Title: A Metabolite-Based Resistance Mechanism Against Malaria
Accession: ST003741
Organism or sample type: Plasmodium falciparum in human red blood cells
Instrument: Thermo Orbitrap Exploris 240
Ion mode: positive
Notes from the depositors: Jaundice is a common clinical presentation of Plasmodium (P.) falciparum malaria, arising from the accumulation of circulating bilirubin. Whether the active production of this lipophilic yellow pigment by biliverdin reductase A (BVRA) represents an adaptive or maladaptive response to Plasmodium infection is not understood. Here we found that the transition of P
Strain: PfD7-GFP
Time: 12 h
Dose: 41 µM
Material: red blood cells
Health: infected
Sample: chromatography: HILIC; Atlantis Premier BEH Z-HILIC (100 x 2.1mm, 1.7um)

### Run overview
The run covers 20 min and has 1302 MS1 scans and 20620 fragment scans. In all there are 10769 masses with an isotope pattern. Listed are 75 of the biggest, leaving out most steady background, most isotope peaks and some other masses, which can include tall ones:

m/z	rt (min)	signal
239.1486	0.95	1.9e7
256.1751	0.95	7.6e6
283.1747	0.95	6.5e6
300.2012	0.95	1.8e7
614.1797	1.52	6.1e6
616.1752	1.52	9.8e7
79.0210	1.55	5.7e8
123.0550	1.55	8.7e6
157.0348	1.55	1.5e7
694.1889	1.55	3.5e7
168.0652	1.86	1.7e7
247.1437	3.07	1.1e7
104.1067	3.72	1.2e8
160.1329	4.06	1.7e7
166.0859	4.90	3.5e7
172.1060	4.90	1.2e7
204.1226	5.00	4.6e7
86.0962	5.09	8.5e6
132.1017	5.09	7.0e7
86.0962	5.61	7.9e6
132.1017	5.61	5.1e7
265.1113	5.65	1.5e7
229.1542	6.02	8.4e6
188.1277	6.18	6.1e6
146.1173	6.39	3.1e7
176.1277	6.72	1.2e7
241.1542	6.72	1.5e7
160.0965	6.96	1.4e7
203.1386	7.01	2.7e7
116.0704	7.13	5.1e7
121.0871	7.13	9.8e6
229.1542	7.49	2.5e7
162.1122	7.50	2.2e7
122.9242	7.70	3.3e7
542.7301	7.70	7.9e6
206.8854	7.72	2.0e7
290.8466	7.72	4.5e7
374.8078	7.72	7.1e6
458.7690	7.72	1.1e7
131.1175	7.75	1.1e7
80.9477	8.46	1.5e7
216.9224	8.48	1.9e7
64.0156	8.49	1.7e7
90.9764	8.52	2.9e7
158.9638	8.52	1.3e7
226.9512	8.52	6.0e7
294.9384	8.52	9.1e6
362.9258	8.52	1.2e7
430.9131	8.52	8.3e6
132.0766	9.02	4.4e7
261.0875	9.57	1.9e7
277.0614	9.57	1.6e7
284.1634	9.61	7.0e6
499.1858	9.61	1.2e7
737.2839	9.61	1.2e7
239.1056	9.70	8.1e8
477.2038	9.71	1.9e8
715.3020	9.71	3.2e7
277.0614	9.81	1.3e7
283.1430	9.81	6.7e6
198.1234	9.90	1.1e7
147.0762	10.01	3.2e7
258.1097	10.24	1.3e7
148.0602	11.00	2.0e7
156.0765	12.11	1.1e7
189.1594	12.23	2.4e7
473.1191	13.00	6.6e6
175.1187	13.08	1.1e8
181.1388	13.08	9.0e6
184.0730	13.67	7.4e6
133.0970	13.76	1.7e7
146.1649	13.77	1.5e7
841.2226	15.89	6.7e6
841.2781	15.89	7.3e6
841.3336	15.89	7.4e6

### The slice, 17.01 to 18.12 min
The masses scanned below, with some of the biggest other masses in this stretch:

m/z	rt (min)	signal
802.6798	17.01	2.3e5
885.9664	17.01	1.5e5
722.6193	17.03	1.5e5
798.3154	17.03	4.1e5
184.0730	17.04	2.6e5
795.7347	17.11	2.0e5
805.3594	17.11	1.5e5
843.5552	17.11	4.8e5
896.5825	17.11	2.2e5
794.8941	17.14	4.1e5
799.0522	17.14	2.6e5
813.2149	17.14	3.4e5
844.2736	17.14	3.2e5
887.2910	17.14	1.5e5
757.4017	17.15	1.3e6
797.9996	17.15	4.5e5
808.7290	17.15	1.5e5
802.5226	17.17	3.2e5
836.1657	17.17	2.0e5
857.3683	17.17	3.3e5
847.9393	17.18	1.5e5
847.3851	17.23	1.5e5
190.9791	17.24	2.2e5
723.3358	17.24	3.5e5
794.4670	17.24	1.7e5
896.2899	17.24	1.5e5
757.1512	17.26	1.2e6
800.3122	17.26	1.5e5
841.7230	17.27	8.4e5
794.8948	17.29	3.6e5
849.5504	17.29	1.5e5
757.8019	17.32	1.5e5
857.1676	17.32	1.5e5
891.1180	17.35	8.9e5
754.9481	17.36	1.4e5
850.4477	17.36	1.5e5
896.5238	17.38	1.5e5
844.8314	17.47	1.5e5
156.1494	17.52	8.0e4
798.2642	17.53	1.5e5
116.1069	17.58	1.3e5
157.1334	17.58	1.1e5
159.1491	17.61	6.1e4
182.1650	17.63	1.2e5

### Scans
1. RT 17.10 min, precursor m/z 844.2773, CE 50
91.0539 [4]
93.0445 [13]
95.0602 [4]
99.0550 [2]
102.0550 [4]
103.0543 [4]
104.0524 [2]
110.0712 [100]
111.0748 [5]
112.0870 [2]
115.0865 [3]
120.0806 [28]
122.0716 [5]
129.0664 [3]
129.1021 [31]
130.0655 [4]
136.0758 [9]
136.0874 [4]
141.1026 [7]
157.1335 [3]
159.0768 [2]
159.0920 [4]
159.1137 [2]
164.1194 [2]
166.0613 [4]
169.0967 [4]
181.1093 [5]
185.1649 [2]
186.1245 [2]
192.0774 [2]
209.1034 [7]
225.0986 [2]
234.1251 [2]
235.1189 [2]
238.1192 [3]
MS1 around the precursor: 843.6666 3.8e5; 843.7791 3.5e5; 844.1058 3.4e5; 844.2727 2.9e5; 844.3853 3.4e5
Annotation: By mass alone: 141.1026 C7H13N2O+, 136.0758 C8H10NO+, 129.1021 C6H13N2O+, 122.0716 C6H8N3+, 120.0806 C8H10N+, 110.0712 C5H8N3+, 93.0445 C5H5N2+. The spectrum may be mixed.

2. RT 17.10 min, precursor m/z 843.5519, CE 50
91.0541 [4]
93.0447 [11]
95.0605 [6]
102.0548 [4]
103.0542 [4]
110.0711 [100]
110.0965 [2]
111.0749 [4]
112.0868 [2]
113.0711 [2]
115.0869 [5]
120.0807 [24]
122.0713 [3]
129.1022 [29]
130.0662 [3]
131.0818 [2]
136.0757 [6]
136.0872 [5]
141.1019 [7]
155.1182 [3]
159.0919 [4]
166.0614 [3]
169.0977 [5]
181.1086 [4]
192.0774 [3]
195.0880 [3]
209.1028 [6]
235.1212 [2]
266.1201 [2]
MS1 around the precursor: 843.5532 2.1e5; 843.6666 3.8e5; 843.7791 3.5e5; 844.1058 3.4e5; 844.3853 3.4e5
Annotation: By mass alone: 141.1019 C7H13N2O+, 136.0872 C7H10N3+, 136.0757 C8H10NO+, 129.1022 C6H13N2O+, 120.0807 C8H10N+, 110.0711 C5H8N3+, 95.0605 C5H7N2+, 93.0447 C5H5N2+. The spectrum may be mixed.

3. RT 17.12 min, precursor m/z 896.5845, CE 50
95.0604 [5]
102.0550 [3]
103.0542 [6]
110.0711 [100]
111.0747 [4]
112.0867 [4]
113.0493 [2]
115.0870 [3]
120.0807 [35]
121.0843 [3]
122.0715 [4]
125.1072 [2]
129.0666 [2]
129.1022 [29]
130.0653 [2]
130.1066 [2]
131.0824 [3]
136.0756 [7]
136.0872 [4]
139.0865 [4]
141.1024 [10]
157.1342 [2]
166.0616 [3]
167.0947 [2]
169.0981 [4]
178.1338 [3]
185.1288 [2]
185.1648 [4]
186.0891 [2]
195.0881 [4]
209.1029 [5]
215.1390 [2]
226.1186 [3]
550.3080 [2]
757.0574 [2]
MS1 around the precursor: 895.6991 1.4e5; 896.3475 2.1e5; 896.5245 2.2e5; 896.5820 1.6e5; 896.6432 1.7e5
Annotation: By mass alone: 141.1024 C7H13N2O+, 136.0756 C8H10NO+, 129.1022 C6H13N2O+, 120.0807 C8H10N+, 110.0711 C5H8N3+, 103.0542 C8H7+. The spectrum may be mixed.

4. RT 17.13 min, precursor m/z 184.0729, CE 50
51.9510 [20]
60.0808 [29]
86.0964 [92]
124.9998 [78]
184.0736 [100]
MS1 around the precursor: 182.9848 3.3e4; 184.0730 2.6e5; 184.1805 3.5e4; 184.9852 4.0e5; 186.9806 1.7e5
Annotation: Composition C5H15NO4P+; not identified further.
Assigned peaks: 184.0736 = precursor; 124.9998 = C2H6O4P+; 86.0964 = C5H12N+; 60.0808 = C3H10N+

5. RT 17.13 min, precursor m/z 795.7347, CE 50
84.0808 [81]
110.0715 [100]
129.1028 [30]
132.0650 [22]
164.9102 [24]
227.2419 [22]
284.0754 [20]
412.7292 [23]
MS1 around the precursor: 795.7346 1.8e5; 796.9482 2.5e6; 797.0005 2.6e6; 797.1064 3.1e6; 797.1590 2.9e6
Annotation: By mass alone: 132.0650 C5H10NO3+, 110.0715 C5H8N3+, 84.0808 C5H10N+. The spectrum may be mixed.

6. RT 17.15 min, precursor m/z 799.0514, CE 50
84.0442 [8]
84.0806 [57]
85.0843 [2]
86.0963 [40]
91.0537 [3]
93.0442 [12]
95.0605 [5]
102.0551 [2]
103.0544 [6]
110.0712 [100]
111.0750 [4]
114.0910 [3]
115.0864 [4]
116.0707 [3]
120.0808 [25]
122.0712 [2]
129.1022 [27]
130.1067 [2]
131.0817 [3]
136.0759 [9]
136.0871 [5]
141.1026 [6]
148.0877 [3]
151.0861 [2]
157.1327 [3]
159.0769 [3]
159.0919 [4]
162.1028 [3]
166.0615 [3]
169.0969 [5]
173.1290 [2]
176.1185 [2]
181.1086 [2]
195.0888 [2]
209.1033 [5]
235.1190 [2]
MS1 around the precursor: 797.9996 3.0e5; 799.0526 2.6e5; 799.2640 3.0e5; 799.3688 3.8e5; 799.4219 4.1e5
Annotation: By mass alone: 136.0871 C7H10N3+, 136.0759 C8H10NO+, 129.1022 C6H13N2O+, 120.0808 C8H10N+, 110.0712 C5H8N3+, 103.0544 C8H7+, 95.0605 C5H7N2+, 93.0442 C5H5N2+, 86.0963 C5H12N+, 84.0806 C5H10N+, 84.0442 C4H6NO+. The spectrum may be mixed.

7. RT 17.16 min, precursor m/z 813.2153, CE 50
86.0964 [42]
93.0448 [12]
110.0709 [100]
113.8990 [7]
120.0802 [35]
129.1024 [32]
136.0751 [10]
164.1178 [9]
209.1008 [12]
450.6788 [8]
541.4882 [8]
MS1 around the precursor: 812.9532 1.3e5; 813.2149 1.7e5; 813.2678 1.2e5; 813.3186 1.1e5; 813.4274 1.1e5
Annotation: By mass alone: 164.1178 C9H14N3+, 136.0751 C8H10NO+, 129.1024 C6H13N2O+, 110.0709 C5H8N3+, 93.0448 C5H5N2+, 86.0964 C5H12N+. The spectrum may be mixed.

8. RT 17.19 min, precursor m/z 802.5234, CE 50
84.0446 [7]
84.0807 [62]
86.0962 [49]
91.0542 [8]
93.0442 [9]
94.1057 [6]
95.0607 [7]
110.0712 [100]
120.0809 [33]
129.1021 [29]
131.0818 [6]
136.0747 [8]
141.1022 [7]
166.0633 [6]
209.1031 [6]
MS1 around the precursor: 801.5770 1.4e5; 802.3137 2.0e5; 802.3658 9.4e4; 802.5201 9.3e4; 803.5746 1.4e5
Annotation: By mass alone: 141.1022 C7H13N2O+, 131.0818 C5H11N2O2+, 129.1021 C6H13N2O+, 120.0809 C8H10N+, 110.0712 C5H8N3+, 95.0607 C5H7N2+, 93.0442 C5H5N2+, 91.0542 C7H7+, 86.0962 C5H12N+, 84.0807 C5H10N+, 84.0446 C4H6NO+. The spectrum may be mixed.

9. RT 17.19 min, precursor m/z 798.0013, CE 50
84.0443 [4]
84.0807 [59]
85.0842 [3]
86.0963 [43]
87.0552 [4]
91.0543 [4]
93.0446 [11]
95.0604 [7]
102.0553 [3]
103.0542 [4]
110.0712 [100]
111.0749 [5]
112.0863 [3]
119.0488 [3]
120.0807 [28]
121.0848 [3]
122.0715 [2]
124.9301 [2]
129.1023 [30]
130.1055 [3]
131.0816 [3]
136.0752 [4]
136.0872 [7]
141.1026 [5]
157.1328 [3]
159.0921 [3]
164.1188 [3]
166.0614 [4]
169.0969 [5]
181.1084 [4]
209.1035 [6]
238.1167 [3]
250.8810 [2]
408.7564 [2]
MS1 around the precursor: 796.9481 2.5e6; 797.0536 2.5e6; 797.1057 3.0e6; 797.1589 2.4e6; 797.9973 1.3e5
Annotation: By mass alone: 169.0969 C8H13N2O2+, 141.1026 C7H13N2O+, 136.0872 C7H10N3+, 129.1023 C6H13N2O+, 120.0807 C8H10N+, 110.0712 C5H8N3+, 95.0604 C5H7N2+, 93.0446 C5H5N2+, 86.0963 C5H12N+, 84.0807 C5H10N+. The spectrum may be mixed.

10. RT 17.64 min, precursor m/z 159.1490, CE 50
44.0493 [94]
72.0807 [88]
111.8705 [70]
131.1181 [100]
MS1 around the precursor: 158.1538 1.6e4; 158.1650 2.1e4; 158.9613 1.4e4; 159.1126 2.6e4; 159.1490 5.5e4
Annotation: Composition C8H19N2O+; not identified further.
Assigned peaks: 131.1181 = C6H15N2O+; 72.0807 = C4H10N+; 44.0493 = C2H6N+

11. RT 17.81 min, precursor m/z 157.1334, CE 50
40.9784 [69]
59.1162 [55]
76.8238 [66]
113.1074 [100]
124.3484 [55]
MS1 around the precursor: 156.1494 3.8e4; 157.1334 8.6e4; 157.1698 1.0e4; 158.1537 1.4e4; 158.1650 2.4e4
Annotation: Composition C8H17N2O+; not identified further. This scan alone may not settle the call. Some main peaks are unassigned, so the spectrum may be mixed.

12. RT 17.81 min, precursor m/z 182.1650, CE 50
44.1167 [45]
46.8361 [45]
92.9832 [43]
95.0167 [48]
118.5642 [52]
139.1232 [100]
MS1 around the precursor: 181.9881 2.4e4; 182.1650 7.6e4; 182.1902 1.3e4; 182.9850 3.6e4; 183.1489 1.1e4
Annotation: Ion formula probably C10H20N3+. Some main peaks are unassigned, so the spectrum may be mixed.

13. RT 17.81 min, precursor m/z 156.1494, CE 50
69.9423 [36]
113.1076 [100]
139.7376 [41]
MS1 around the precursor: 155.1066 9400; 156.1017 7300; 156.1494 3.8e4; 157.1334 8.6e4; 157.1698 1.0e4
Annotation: Ion C8H18N3+, likely [M+H]+ of C8H17N3; structure open. This scan alone may not settle the call.
Assigned peaks: 113.1076 = C6H13N2+

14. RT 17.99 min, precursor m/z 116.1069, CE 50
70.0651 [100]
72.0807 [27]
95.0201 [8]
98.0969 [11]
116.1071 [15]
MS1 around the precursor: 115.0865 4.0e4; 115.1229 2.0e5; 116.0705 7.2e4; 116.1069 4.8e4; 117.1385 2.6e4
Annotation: Composition C6H14NO+; not identified further.
Assigned peaks: 116.1071 = precursor; 98.0969 = C6H12N+; 72.0807 = C4H10N+; 70.0651 = C4H8N+

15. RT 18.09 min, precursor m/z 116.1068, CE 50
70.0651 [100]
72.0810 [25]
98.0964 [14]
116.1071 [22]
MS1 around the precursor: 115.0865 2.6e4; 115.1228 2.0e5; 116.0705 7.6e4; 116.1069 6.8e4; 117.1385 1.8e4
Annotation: Composition C6H14NO+; not identified further.
Assigned peaks: 116.1071 = precursor; 98.0964 = C6H12N+; 72.0810 = C4H10N+; 70.0651 = C4H8N+

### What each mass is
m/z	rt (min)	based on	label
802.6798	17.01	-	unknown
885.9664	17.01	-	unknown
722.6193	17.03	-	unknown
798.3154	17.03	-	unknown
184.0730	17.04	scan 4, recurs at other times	C5H15NO4P+ (perhaps background, or a peak's tail)
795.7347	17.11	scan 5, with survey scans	probably an isotope peak of 794.7338
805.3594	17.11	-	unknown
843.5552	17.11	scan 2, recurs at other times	unknown (perhaps background, or a peak's tail)
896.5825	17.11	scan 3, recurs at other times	unknown (perhaps background, or a peak's tail)
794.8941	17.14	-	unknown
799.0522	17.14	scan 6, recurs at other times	unknown (perhaps background, or a peak's tail)
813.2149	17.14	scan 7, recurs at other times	unknown (perhaps background, or a peak's tail)
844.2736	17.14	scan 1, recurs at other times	unknown (perhaps background, or a peak's tail)
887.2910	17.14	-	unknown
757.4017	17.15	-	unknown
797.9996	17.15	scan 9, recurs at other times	unknown (perhaps background, or a peak's tail)
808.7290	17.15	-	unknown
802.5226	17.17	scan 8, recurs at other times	unknown (perhaps background, or a peak's tail)
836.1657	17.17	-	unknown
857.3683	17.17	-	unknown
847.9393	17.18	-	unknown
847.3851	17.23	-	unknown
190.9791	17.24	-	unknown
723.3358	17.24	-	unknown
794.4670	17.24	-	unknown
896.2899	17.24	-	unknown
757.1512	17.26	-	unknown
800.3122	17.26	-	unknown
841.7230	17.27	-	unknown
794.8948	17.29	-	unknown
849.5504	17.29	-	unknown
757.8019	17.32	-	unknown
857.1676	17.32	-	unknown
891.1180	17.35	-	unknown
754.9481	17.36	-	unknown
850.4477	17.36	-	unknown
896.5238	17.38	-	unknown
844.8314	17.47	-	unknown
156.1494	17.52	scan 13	probably C8H17N3 [M+H]+
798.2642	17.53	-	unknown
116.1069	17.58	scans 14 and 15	C6H14NO+
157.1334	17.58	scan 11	probably C8H17N2O+ (the spectrum may be mixed)
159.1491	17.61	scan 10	C8H19N2O+
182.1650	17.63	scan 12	tentatively C10H20N3+ (the spectrum may be mixed)